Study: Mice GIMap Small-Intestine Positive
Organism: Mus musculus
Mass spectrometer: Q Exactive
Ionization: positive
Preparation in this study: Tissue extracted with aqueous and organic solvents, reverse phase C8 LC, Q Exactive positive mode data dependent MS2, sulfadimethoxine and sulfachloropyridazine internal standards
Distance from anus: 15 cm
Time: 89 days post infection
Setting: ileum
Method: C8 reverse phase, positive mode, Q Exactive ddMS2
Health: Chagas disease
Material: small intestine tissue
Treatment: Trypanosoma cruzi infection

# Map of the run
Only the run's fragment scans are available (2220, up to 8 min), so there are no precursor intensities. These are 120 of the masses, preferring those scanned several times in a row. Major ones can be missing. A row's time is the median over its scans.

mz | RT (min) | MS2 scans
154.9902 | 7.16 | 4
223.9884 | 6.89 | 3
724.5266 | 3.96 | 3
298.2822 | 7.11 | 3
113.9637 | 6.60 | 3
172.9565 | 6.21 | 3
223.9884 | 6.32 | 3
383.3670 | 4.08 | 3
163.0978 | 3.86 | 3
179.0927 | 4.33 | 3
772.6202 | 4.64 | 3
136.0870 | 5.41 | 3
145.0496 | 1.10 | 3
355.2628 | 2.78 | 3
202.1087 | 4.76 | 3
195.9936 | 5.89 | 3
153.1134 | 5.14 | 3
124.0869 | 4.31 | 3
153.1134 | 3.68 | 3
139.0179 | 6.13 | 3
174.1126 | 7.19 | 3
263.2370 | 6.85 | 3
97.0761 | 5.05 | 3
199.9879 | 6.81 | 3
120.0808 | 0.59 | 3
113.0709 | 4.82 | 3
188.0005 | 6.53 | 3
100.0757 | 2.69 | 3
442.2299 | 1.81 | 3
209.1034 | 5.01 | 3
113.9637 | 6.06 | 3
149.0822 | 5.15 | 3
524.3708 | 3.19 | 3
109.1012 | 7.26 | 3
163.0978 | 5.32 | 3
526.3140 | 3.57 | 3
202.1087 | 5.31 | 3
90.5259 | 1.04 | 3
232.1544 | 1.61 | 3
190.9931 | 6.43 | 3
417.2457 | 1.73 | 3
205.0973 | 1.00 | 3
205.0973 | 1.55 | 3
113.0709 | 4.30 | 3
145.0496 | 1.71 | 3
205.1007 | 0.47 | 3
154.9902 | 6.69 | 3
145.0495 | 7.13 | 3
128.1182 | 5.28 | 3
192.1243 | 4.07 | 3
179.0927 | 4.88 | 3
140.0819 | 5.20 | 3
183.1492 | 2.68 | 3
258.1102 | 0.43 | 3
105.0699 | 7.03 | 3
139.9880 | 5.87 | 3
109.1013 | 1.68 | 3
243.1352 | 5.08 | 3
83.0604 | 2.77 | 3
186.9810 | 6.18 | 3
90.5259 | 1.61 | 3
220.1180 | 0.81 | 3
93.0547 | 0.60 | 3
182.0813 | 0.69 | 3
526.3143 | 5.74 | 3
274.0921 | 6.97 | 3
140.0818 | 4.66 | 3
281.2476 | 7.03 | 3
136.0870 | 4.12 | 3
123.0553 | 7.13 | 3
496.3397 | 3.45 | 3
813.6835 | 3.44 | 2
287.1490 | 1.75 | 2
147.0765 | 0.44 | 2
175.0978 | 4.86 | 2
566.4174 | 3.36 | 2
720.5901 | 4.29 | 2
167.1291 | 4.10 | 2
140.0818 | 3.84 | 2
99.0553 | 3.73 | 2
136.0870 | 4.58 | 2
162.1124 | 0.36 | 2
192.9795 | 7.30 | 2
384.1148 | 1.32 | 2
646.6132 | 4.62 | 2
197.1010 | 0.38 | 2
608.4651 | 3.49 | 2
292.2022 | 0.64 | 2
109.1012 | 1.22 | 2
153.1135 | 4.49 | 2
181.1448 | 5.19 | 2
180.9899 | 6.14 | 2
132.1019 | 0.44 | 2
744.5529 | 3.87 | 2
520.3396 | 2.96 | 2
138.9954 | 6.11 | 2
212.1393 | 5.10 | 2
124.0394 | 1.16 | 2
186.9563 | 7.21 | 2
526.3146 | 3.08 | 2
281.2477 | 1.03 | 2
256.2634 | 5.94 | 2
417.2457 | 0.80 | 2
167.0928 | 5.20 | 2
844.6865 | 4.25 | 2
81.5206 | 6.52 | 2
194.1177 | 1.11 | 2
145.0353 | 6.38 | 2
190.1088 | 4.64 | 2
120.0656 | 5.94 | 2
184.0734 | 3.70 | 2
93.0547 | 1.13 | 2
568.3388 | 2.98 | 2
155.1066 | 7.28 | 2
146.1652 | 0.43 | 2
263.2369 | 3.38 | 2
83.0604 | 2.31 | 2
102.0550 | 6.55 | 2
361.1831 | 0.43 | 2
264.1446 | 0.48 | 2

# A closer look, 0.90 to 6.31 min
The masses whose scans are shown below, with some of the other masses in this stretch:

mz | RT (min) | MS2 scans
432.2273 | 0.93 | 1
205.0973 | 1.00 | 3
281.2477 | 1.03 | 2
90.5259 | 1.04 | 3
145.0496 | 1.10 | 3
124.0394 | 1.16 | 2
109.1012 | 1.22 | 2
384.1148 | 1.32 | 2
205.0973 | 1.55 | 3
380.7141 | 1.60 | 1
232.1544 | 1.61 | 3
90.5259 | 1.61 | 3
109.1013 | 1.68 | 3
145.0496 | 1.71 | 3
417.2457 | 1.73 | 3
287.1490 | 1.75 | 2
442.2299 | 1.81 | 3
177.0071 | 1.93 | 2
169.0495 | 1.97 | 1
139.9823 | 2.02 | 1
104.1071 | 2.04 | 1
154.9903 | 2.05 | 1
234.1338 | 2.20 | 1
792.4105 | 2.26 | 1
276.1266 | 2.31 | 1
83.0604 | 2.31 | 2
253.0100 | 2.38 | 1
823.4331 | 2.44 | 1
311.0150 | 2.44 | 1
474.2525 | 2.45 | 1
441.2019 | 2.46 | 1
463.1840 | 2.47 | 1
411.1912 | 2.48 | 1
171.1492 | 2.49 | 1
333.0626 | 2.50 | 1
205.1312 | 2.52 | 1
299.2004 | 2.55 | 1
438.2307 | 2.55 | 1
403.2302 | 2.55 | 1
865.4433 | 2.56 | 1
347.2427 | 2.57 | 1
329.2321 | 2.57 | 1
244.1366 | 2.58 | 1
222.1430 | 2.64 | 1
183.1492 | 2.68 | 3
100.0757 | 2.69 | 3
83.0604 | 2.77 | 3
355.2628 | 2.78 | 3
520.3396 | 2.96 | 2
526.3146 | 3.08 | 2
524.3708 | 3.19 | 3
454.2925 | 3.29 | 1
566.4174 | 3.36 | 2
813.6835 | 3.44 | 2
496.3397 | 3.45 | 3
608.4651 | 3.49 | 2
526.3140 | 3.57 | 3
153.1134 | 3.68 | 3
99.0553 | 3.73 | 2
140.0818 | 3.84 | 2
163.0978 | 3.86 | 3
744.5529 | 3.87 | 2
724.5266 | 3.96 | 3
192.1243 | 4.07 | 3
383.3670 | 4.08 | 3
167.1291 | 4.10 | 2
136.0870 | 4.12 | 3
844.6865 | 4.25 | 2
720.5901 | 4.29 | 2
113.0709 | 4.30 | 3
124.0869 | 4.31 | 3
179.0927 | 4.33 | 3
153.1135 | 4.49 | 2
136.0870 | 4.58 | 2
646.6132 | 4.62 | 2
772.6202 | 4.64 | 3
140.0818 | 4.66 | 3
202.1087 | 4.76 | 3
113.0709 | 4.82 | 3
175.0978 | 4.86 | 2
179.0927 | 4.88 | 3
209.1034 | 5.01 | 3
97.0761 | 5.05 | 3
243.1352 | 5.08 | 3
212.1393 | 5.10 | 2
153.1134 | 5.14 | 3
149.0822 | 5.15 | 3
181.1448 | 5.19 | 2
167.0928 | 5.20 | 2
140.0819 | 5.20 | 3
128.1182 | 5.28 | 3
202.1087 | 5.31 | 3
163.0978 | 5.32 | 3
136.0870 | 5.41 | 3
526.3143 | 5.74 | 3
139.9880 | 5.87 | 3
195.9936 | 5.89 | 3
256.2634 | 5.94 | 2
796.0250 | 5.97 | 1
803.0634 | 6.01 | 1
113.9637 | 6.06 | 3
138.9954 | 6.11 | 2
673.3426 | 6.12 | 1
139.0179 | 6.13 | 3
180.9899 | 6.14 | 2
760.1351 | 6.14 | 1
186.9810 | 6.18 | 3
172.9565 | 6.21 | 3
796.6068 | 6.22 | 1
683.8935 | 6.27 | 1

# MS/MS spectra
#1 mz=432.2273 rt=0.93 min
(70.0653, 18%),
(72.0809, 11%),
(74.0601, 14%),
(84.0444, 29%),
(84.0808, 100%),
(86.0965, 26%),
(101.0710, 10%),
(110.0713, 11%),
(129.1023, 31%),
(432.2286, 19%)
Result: Small ions: 129.1023 C6H13N2O+, 110.0713 C5H8N3+, 101.0710 C4H9N2O+, 86.0965 C5H12N+, 84.0808 C5H10N+, 84.0444 C4H6NO+, 74.0601 C3H8NO+, 72.0809 C4H10N+, 70.0653 C4H8N+. Candidate ion formulas, none certain: C18H34N5O5S+, score 0.21; C26H30N3O3+, score 0.08.

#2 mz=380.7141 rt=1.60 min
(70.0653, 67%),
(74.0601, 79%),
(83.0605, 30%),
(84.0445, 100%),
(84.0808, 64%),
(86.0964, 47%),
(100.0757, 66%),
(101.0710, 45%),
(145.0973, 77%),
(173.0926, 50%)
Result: Small ions: 173.0926 C7H13N2O3+, 145.0973 C6H13N2O2+, 101.0710 C4H9N2O+, 100.0757 C5H10NO+, 86.0964 C5H12N+, 84.0808 C5H10N+, 84.0445 C4H6NO+, 83.0605 C4H7N2+, 74.0601 C3H8NO+, 70.0653 C4H8N+.

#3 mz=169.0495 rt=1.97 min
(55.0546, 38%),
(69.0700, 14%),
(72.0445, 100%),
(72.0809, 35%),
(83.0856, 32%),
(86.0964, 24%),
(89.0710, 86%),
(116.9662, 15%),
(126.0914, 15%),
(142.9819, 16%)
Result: Small ions: 89.0710 C3H9N2O+, 55.0546 C4H7+.

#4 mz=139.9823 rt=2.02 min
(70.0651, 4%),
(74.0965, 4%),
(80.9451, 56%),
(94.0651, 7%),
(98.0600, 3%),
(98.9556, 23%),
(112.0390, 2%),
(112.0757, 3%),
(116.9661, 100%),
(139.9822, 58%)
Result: Likely inorganic or metal-containing ion. Estimated probability 0.80.

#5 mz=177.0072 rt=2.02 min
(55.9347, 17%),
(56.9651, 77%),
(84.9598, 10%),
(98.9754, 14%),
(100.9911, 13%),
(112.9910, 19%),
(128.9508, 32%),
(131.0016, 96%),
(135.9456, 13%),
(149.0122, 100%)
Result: Likely inorganic or metal-containing ion. Estimated probability 0.80.

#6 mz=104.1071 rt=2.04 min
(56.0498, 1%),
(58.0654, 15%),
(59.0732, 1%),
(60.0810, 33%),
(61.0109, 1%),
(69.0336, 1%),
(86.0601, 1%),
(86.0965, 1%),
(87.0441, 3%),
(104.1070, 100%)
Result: [M]+ of C5H14NO; a weak lead is Choline, C[N+](C)(C)CCO or something close to it. Estimated probability 0.66. Class: Organonitrogen compounds.
Peaks:
- 104.1070 = C5H14NO+ (precursor)
- 60.0810 = C3H10N+ (loss of C2H4O)
- 58.0654 = C3H8N+ (loss of C2H6O)
Possible structures for C5H14NO [M]+ (probability):
- 0.46 Choline, C[N+](C)(C)CCO
- 0.54 none of these

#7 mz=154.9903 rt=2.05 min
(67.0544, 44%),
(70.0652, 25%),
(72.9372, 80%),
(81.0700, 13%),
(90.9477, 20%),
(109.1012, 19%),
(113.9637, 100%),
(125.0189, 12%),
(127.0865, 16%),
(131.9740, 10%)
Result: Probably not a sample metabolite as such: iron adduct ion, FeC4H7N2O+. Estimated probability 0.91.

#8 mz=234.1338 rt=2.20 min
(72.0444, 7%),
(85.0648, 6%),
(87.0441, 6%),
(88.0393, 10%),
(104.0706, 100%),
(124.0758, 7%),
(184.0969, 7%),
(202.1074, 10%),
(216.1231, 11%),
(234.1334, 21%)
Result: Tentatively Methyl pantothenate, COC(=O)CCNC(=O)C(O)C(C)(C)CO (C10H19NO5, [M+H]+). Estimated probability 0.65. Class: Carboxylic acids and derivatives.
Peaks:
- 234.1334 = C10H20NO5+ (precursor)
- 216.1231 = C10H18NO4+ (loss of H2O)
- 202.1074 = C9H16NO4+ (loss of CH4O)
- 184.0969 = C9H14NO3+
- 124.0758 = C7H10NO+
- 104.0706 = C4H10NO2+
- 88.0393 = C3H6NO2+
- 87.0441 = C4H7O2+
- 85.0648 = C5H9O+
- 72.0444 = C3H6NO+
Possible structures for C10H19NO5 [M+H]+ (probability):
- 0.65 Methyl pantothenate, COC(=O)CCNC(=O)C(O)C(C)(C)CO
- 0.35 none of these

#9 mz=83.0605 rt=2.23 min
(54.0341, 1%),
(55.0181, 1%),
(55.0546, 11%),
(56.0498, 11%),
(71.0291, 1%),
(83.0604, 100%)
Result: C4H7N2+; most likely C4H6N2 as [M+H]+. No structure assigned.

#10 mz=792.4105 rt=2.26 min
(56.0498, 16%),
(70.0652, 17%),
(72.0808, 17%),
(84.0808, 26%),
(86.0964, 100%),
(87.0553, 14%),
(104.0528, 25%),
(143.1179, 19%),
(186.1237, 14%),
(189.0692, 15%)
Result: Ion formula probably C33H62N9O9S2+. Estimated probability 0.71.
Peaks:
- 186.1237 = C8H16N3O2+
- 143.1179 = C7H15N2O+
- 104.0528 = C4H10NS+
- 87.0553 = C3H7N2O+
- 86.0964 = C5H12N+
- 84.0808 = C5H10N+
- 72.0808 = C4H10N+
- 70.0652 = C4H8N+
- 56.0498 = C3H6N+

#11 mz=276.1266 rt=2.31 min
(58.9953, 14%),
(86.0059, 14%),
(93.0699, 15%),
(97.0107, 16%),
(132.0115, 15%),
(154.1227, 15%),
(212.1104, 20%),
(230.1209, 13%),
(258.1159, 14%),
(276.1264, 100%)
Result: Tentatively 2-(7-carboxyheptyl)-1,3-thiazolidine-4-carboxylic acid, O=C(O)CCCCCCCC1NC(C(=O)O)CS1 (C12H21NO4S, [M+H]+). Estimated probability 0.68.
Peaks:
- 276.1264 = C12H22NO4S+ (precursor)
- 258.1159 = C12H20NO3S+ (loss of H2O)
- 230.1209 = C11H20NO2S+ (loss of CH2O2)
- 212.1104 = C11H18NOS+ (loss of CH2O2 + H2O)
- 154.1227 = C9H16NO+
- 132.0115 = C4H6NO2S+
- 97.0107 = C5H5S+
- 93.0699 = C7H9+
- 86.0059 = C3H4NS+
- 58.9953 = C2H3S+
Possible structures for C12H21NO4S [M+H]+ (probability):
- 0.68 2-(7-carboxyheptyl)-1,3-thiazolidine-4-carboxylic acid, O=C(O)CCCCCCCC1NC(C(=O)O)CS1
- 0.32 none of these

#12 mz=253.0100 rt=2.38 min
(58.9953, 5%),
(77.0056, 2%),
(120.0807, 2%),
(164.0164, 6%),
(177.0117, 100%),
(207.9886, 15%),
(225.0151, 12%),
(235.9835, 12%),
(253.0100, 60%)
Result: Tentatively Oc1ccc2nc(C3=NC(O)CS3)sc2c1 (C10H8N2O2S2, [M+H]+). Estimated probability 0.63.
Peaks:
- 253.0100 = C10H9N2O2S2+ (precursor)
- 235.9835 = C10H6NO2S2+ (loss of NH3)
- 225.0151 = C9H9N2OS2+ (loss of CO)
- 207.9886 = C9H6NOS2+ (loss of CH3NO)
- 177.0117 = C8H5N2OS+ (loss of C2H4OS)
- 164.0164 = C8H6NOS+ (loss of C2H3NOS)
- 58.9953 = C2H3S+
Possible structures for C10H8N2O2S2 [M+H]+ (probability):
- 0.63 Oc1ccc2nc(C3=NC(O)CS3)sc2c1
- 0.03 Oc1cccc2sc(C3=NC(O)CS3)nc12 (in silico)
- 0.34 none of these

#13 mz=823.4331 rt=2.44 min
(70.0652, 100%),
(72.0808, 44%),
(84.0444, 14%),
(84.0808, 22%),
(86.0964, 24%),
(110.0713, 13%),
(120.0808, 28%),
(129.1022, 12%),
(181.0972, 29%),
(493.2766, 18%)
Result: C41H59N8O10+; most likely C41H58N8O10 as [M+H]+. No structure assigned. Estimated probability 0.83.
Peaks:
- 181.0972 = C9H13N2O2+
- 129.1022 = C6H13N2O+
- 120.0808 = C8H10N+
- 110.0713 = C5H8N3+
- 86.0964 = C5H12N+
- 84.0808 = C5H10N+
- 84.0444 = C4H6NO+
- 72.0808 = C4H10N+
- 70.0652 = C4H8N+

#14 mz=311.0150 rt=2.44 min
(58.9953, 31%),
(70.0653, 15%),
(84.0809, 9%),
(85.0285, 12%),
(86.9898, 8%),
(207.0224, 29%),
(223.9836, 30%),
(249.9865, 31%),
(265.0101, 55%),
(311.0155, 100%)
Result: C12H11N2O4S2+; most likely C12H10N2O4S2 as [M+H]+. No structure assigned. Estimated probability 0.88. Class: Carboxylic acids and derivatives. A better scan would help confirm this.
Peaks:
- 311.0155 = C12H11N2O4S2+ (precursor)
- 265.0101 = C11H9N2O2S2+ (loss of CH2O2)
- 249.9865 = C10H6N2O2S2+•
- 223.9836 = C9H6NO2S2+ (loss of C3H5NO2)
- 207.0224 = C9H7N2O2S+
- 86.9898 = C3H3OS+
- 85.0285 = C4H5O2+
- 58.9953 = C2H3S+

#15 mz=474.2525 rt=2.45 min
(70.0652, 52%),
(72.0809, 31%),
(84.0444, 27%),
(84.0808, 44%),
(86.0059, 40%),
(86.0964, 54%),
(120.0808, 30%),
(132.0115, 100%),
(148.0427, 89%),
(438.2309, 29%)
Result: C23H40NO7S+; most likely C23H39NO7S as [M+H]+. No structure assigned. Estimated probability 0.72.
Peaks:
- 438.2309 = C23H36NO5S+ (loss of 2 H2O)
- 148.0427 = C5H10NO2S+
- 132.0115 = C4H6NO2S+
- 120.0808 = C8H10N+
- 86.0964 = C5H12N+
- 86.0059 = C3H4NS+
- 84.0808 = C5H10N+
- 84.0444 = C4H6NO+
- 72.0809 = C4H10N+
- 70.0652 = C4H8N+

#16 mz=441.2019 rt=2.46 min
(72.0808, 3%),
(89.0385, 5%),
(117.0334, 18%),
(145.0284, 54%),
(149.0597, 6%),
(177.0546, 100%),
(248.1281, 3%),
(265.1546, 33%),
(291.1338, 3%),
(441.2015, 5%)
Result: [M+H]+ of C24H28N2O6. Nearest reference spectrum Diferuloyl putrescine, COc1cc(C=CC(=O)NCCCCNC(=O)C=Cc2ccc(O)c(OC)c2)ccc1O; the fit is partial, so an isomer is as likely. (Benzenoids / Phenols).
Peaks:
- 441.2015 = C24H29N2O6+ (precursor)
- 291.1338 = C15H19N2O4+
- 265.1546 = C14H21N2O3+
- 248.1281 = C14H18NO3+
- 177.0546 = C10H9O3+
- 149.0597 = C9H9O2+
- 145.0284 = C9H5O2+
- 117.0334 = C8H5O+

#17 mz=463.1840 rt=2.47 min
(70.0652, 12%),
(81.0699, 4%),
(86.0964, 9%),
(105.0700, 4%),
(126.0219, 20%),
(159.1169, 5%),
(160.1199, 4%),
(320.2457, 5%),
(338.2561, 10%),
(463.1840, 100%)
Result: Appears at about the same time as scan 16, and the two masses fit one molecule, C24H28N2O6, as [M+H]+ there and [M+Na]+ here. Tentatively Diferuloyl putrescine, COc1cc(C=CC(=O)NCCCCNC(=O)C=Cc2ccc(O)c(OC)c2)ccc1O (C24H28N2O6, [M+Na]+). Estimated probability 0.62. Class: Cinnamic acids and derivatives. A better scan would help confirm this.
Peaks:
- 463.1840 = C24H28N2NaO6+ (precursor)
- 159.1169 = C12H15+
- 105.0700 = C8H9+
- 86.0964 = C5H12N+
- 81.0699 = C6H9+
- 70.0652 = C4H8N+
Possible structures for C24H28N2O6 [M+Na]+ (probability):
- 0.62 Diferuloyl putrescine, COc1cc(C=CC(=O)NCCCCNC(=O)C=Cc2ccc(O)c(OC)c2)ccc1O
- 0.04 COc1ccc(C=CC(=O)NCCCCNC(=O)C=Cc2ccc(OC)c(O)c2)cc1O
- 0.34 none of these

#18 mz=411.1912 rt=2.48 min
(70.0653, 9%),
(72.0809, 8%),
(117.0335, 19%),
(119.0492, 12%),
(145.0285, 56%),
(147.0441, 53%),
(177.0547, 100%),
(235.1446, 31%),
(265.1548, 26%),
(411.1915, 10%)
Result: Likely COc1cc(C=CC(=O)NCCCCNC(=O)C=Cc2ccc(O)cc2)ccc1O (C23H26N2O5, [M+H]+). Estimated probability 0.73. Class: Cinnamic acids and derivatives.
Peaks:
- 411.1915 = C23H27N2O5+ (precursor)
- 265.1548 = C14H21N2O3+
- 235.1446 = C13H19N2O2+ (piece *NCCCCNC(=O)C=Cc1ccc(O)cc1)
- 177.0547 = C10H9O3+ feruloyl acylium
- 147.0441 = C9H7O2+ coumaroyl acylium
- 145.0285 = C9H5O2+
- 119.0492 = C8H7O+ (piece *C=Cc1ccc(O)cc1)
- 117.0335 = C8H5O+
- 72.0809 = C4H10N+
- 70.0653 = C4H8N+
Possible structures for C23H26N2O5 [M+H]+ (probability):
- 0.73 COc1cc(C=CC(=O)NCCCCNC(=O)C=Cc2ccc(O)cc2)ccc1O
- 0.04 Coumaroyl feruloylputrescine, COc1cc(C=CC(=O)N(CCCCN)C(=O)C=Cc2ccc(O)cc2)ccc1O
- 0.23 none of these

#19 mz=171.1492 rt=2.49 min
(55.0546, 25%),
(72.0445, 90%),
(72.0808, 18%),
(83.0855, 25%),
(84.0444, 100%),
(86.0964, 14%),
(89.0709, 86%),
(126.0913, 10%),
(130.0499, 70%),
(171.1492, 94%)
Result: C9H19N2O+; most likely C9H18N2O as [M+H]+. No structure assigned. Estimated probability 0.77.
Peaks:
- 171.1492 = C9H19N2O+ (precursor)
- 126.0913 = C7H12NO+ (loss of C2H7N)
- 89.0709 = C3H9N2O+ (loss of C6H10)
- 86.0964 = C5H12N+ (loss of C4H7NO)
- 84.0444 = C4H6NO+ (loss of C5H13N)
- 83.0855 = C6H11+ (loss of C3H8N2O)
- 72.0808 = C4H10N+ (loss of C5H9NO)
- 72.0445 = C3H6NO+ (loss of C6H13N)
- 55.0546 = C4H7+
Possible structures for C9H18N2O [M+H]+ (probability):
- 0.21 3-Cyclohexyl-1,1-dimethylurea, CN(C)C(=O)NC1CCCCC1
- 0.79 none of these

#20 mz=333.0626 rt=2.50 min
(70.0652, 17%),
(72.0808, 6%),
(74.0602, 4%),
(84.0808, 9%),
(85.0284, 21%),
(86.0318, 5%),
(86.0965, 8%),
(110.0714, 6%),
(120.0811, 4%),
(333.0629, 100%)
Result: Tentatively Sulfadimethoxine, COc1cc(NS(=O)(=O)c2ccc(N)cc2)nc(OC)n1 (C12H14N4O4S, [M+Na]+). Estimated probability 0.62. Class: Benzene and substituted derivatives. This ion alone may not settle the call.
Peaks:
- 333.0629 = C12H14N4NaO4S+ (precursor)
- 120.0811 = C8H10N+
- 110.0714 = C5H8N3+
- 85.0284 = C4H5O2+
- 84.0808 = C5H10N+
- 74.0602 = C3H8NO+
- 72.0808 = C4H10N+
- 70.0652 = C4H8N+

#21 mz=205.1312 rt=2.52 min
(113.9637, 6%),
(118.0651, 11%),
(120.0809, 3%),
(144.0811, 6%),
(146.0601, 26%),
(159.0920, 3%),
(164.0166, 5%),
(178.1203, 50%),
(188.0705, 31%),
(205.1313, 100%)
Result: Ion formula probably C10H18N2NaO+.

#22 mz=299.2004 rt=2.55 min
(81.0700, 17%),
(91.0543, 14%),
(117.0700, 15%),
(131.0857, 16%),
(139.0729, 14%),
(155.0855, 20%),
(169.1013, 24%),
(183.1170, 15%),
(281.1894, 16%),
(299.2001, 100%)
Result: Precursor loses H2O to 281.1894. Small ions: 169.1013 C13H13+, 155.0855 C12H11+, 131.0857 C10H11+, 117.0700 C9H9+, 91.0543 C7H7+, 81.0700 C6H9+.

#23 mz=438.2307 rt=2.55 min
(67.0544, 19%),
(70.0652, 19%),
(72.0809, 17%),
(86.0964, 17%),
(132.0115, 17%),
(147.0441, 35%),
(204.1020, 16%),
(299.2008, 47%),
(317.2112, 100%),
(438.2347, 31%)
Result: Ion formula probably C23H36NO5S+. A better scan would help confirm this. Estimated probability 0.86.
Peaks:
- 438.2347 = C23H36NO5S+ (precursor)
- 317.2112 = C20H29O3+
- 299.2008 = C20H27O2+
- 204.1020 = C12H14NO2+
- 147.0441 = C9H7O2+
- 132.0115 = C4H6NO2S+
- 86.0964 = C5H12N+
- 72.0809 = C4H10N+
- 70.0652 = C4H8N+
- 67.0544 = C5H7+

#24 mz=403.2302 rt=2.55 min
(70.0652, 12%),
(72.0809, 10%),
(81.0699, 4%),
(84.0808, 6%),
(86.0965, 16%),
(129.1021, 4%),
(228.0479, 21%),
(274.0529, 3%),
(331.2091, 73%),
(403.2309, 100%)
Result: Small ions: 86.0965 C5H12N+, 84.0808 C5H10N+, 81.0699 C6H9+, 72.0809 C4H10N+, 70.0652 C4H8N+.

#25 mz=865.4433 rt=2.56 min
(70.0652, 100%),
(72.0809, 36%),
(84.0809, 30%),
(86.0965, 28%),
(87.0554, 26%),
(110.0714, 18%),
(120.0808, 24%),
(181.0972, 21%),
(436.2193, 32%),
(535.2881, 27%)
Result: Small ions: 120.0808 C8H10N+, 110.0714 C5H8N3+, 87.0554 C3H7N2O+, 86.0965 C5H12N+, 84.0809 C5H10N+, 72.0809 C4H10N+, 70.0652 C4H8N+.

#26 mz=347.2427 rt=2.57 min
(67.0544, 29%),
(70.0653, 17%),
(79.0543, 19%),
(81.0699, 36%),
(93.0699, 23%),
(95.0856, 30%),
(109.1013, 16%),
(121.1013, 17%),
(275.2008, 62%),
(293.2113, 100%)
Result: Precursor loses 3 H2O to 293.2113. Small ions: 121.1013 C9H13+, 109.1013 C8H13+, 95.0856 C7H11+, 93.0699 C7H9+, 81.0699 C6H9+, 79.0543 C6H7+, 70.0653 C4H8N+, 67.0544 C5H7+.

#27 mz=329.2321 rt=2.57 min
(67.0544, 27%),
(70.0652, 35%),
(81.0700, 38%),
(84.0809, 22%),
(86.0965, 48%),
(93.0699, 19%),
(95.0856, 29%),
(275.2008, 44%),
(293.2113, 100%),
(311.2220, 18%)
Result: Precursor loses H2O to 311.2220, 2 H2O to 293.2113, 3 H2O to 275.2008. Small ions: 95.0856 C7H11+, 93.0699 C7H9+, 86.0965 C5H12N+, 84.0809 C5H10N+, 81.0700 C6H9+, 70.0652 C4H8N+, 67.0544 C5H7+.

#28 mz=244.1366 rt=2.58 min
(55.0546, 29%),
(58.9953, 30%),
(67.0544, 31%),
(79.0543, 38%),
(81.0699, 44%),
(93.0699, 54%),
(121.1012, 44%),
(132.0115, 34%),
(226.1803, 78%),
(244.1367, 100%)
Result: C12H22NO2S+; most likely C12H21NO2S as [M+H]+. No structure assigned. Estimated probability 0.82.
Peaks:
- 244.1367 = C12H22NO2S+ (precursor)
- 132.0115 = C4H6NO2S+
- 121.1012 = C9H13+
- 93.0699 = C7H9+
- 81.0699 = C6H9+
- 79.0543 = C6H7+
- 67.0544 = C5H7+
- 58.9953 = C2H3S+
- 55.0546 = C4H7+
Possible structures for C12H21NO2S [M+H]+ (probability):
- 0.18 CCCCCC=CCC1NC(C(=O)O)CS1 (in silico)
- 0.82 none of these

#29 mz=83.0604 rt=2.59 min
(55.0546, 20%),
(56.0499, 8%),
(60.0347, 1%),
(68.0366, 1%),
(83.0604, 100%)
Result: C4H7N2+; most likely C4H6N2 as [M+H]+. No structure assigned.

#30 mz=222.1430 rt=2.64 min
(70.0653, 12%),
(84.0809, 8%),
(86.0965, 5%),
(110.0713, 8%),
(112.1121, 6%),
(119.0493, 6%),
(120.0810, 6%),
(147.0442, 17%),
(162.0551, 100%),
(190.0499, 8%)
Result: Small ions: 86.0965 C5H12N+, 84.0809 C5H10N+.

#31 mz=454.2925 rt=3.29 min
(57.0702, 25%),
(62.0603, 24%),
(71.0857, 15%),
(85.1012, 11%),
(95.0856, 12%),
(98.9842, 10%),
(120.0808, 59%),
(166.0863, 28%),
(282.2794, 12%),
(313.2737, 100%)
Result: Tentatively the lipid LPE 16:0 (C21H44NO7P, [M+H]+). Estimated probability 0.66.
Peaks:
- 313.2737 = C19H37O3+
- 282.2794 = C18H36NO+
- 166.0863 = C9H12NO2+
- 120.0808 = C8H10N+
- 98.9842 = H4O4P+
- 95.0856 = C7H11+
- 85.1012 = C6H13+
- 71.0857 = C5H11+
- 62.0603 = C2H8NO+
- 57.0702 = C4H9+

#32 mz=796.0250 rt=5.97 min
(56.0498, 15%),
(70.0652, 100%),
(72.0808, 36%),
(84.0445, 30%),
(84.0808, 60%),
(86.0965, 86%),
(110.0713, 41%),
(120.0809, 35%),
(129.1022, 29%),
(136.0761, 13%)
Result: Small ions: 136.0761 C8H10NO+, 129.1022 C6H13N2O+, 120.0809 C8H10N+, 110.0713 C5H8N3+, 86.0965 C5H12N+, 84.0808 C5H10N+, 84.0445 C4H6NO+, 72.0808 C4H10N+, 70.0652 C4H8N+, 56.0498 C3H6N+.

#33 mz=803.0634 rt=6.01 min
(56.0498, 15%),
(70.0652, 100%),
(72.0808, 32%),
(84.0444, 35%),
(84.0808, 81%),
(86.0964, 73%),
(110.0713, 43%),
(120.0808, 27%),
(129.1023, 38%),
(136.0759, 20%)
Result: Small ions: 136.0759 C8H10NO+, 129.1023 C6H13N2O+, 120.0808 C8H10N+, 110.0713 C5H8N3+, 86.0964 C5H12N+, 84.0808 C5H10N+, 84.0444 C4H6NO+, 72.0808 C4H10N+, 70.0652 C4H8N+, 56.0498 C3H6N+.

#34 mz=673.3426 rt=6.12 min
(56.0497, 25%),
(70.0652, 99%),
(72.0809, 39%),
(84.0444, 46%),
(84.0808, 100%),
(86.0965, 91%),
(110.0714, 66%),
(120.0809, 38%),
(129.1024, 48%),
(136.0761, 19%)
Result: Small ions: 136.0761 C8H10NO+, 129.1024 C6H13N2O+, 120.0809 C8H10N+, 110.0714 C5H8N3+, 86.0965 C5H12N+, 84.0808 C5H10N+, 84.0444 C4H6NO+, 72.0809 C4H10N+, 70.0652 C4H8N+, 56.0497 C3H6N+.

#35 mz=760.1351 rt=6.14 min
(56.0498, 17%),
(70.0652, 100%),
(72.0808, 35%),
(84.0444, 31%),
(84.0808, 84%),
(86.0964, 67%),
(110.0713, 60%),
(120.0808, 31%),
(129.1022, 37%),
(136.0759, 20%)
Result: Small ions: 136.0759 C8H10NO+, 129.1022 C6H13N2O+, 120.0808 C8H10N+, 110.0713 C5H8N3+, 86.0964 C5H12N+, 84.0808 C5H10N+, 84.0444 C4H6NO+, 72.0808 C4H10N+, 70.0652 C4H8N+, 56.0498 C3H6N+.

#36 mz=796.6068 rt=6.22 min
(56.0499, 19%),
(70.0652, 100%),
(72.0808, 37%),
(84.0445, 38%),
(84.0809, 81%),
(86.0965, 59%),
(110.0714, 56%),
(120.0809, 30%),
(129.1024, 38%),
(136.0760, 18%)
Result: Small ions: 136.0760 C8H10NO+, 129.1024 C6H13N2O+, 120.0809 C8H10N+, 110.0714 C5H8N3+, 86.0965 C5H12N+, 84.0809 C5H10N+, 84.0445 C4H6NO+, 72.0808 C4H10N+, 70.0652 C4H8N+, 56.0499 C3H6N+.

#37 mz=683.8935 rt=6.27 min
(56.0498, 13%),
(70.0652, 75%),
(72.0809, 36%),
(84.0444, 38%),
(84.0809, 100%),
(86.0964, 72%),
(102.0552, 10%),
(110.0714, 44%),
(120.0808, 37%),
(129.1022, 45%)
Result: Small ions: 129.1022 C6H13N2O+, 120.0808 C8H10N+, 110.0714 C5H8N3+, 102.0552 C4H8NO2+, 86.0964 C5H12N+, 84.0809 C5H10N+, 84.0444 C4H6NO+, 72.0809 C4H10N+, 70.0652 C4H8N+, 56.0498 C3H6N+.

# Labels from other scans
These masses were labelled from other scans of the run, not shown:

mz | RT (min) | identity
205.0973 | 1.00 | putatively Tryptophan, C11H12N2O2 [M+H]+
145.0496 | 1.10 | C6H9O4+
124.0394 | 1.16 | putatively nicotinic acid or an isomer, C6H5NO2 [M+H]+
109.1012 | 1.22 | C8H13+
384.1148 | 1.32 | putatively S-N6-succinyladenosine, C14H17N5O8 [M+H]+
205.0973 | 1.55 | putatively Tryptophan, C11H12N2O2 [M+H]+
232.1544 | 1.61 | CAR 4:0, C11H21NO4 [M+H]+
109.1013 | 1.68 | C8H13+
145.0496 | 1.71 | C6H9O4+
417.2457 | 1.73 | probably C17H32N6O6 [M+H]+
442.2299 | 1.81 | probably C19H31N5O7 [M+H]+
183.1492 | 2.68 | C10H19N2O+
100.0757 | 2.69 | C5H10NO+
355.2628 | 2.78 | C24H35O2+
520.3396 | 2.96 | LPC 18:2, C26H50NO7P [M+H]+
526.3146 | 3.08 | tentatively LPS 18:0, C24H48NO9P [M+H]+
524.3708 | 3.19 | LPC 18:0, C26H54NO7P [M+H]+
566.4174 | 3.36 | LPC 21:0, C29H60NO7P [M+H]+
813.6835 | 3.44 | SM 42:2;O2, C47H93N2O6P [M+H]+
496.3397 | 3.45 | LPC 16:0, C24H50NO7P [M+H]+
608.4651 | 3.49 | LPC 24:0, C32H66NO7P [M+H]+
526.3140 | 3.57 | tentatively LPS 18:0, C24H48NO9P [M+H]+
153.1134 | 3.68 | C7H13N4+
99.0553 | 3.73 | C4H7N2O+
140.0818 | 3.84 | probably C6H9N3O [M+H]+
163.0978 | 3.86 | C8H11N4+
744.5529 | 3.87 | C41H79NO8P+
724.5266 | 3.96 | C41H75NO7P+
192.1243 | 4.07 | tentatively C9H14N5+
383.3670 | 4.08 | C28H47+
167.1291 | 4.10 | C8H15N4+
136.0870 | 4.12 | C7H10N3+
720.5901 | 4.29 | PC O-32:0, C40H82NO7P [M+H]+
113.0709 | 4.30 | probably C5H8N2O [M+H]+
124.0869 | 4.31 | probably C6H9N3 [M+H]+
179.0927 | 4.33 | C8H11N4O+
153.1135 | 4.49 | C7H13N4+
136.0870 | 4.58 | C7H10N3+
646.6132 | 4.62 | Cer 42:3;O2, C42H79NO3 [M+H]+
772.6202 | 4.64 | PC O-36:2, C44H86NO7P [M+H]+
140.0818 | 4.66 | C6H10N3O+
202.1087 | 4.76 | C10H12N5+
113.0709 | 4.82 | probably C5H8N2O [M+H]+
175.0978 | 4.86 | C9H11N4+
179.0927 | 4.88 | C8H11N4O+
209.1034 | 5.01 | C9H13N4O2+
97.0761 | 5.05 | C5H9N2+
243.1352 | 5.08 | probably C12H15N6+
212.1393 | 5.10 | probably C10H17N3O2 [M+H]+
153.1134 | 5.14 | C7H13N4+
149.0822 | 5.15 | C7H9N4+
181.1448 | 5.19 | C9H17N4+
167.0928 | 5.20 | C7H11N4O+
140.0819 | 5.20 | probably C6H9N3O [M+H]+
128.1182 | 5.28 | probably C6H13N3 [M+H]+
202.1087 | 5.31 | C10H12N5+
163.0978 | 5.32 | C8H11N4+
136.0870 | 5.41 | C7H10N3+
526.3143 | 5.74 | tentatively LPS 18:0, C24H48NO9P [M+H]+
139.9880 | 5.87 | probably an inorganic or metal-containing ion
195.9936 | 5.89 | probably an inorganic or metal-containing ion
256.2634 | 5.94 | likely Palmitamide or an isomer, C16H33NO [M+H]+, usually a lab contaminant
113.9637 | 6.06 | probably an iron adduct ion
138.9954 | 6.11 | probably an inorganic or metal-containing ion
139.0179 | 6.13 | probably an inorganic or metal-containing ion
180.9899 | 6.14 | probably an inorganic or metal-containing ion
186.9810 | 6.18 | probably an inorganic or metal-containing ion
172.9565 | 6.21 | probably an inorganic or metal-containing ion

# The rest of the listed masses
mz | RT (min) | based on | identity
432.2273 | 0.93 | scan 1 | not assigned
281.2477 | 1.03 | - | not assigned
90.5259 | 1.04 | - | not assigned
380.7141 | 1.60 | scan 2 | not assigned
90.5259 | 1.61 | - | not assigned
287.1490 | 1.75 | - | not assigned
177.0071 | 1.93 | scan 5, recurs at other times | probably an inorganic or metal-containing ion (perhaps background, or a peak's tail)
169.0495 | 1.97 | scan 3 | not assigned
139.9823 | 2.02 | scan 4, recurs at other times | probably an inorganic or metal-containing ion (perhaps background, or a peak's tail)
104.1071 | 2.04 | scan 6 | tentatively Choline or an isomer, C5H14NO [M]+
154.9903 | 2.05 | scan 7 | probably an iron adduct ion
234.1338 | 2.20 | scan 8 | tentatively Methyl pantothenate, C10H19NO5 [M+H]+
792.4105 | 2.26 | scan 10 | tentatively C33H62N9O9S2+
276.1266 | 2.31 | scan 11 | tentatively 2-(7-carboxyheptyl)-1,3-thiazolidine-4-carboxylic acid, C12H21NO4S [M+H]+
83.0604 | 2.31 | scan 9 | probably C4H6N2 [M+H]+
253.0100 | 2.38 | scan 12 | tentatively Oc1ccc2nc(C3=NC(O)CS3)sc2c1, C10H8N2O2S2 [M+H]+
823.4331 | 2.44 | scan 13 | probably C41H58N8O10 [M+H]+
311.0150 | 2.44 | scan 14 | probably C12H10N2O4S2 [M+H]+
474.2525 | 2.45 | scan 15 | probably C23H39NO7S [M+H]+
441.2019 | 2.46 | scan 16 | tentatively Diferuloyl putrescine or an isomer, C24H28N2O6 [M+H]+
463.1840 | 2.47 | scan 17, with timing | probably [M+Na]+ of the molecule that gives 441.2019 (tentatively Diferuloyl putrescine or an isomer)
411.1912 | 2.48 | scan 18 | likely COc1cc(C=CC(=O)NCCCCNC(=O)C=Cc2ccc(O)cc2)ccc1O, C23H26N2O5 [M+H]+
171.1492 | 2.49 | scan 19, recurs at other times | probably C9H18N2O [M+H]+ (perhaps background, or a peak's tail)
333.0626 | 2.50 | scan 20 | tentatively Sulfadimethoxine, C12H14N4O4S [M+Na]+, often an added standard
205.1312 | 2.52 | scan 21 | tentatively C10H18N2NaO+
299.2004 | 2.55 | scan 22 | not assigned
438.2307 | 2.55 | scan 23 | tentatively C23H36NO5S+
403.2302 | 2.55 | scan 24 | not assigned
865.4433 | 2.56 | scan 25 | not assigned
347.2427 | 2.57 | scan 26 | not assigned
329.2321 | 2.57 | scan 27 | not assigned
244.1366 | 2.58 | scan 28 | probably C12H21NO2S [M+H]+
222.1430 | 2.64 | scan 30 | not assigned
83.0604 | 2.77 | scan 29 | probably C4H6N2 [M+H]+
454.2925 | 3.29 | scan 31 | tentatively LPE 16:0, C21H44NO7P [M+H]+
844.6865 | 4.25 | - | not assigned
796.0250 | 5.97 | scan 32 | not assigned
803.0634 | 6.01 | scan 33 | not assigned
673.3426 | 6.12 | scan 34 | not assigned
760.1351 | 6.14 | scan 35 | not assigned
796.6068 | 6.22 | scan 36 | not assigned
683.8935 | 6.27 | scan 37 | not assigned

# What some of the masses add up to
- At 2.46 min, 2 masses probably come from one molecule, tentatively Diferuloyl putrescine or an isomer (C24H28N2O6): 441.2019 [M+H]+ and 463.1840 [M+Na]+.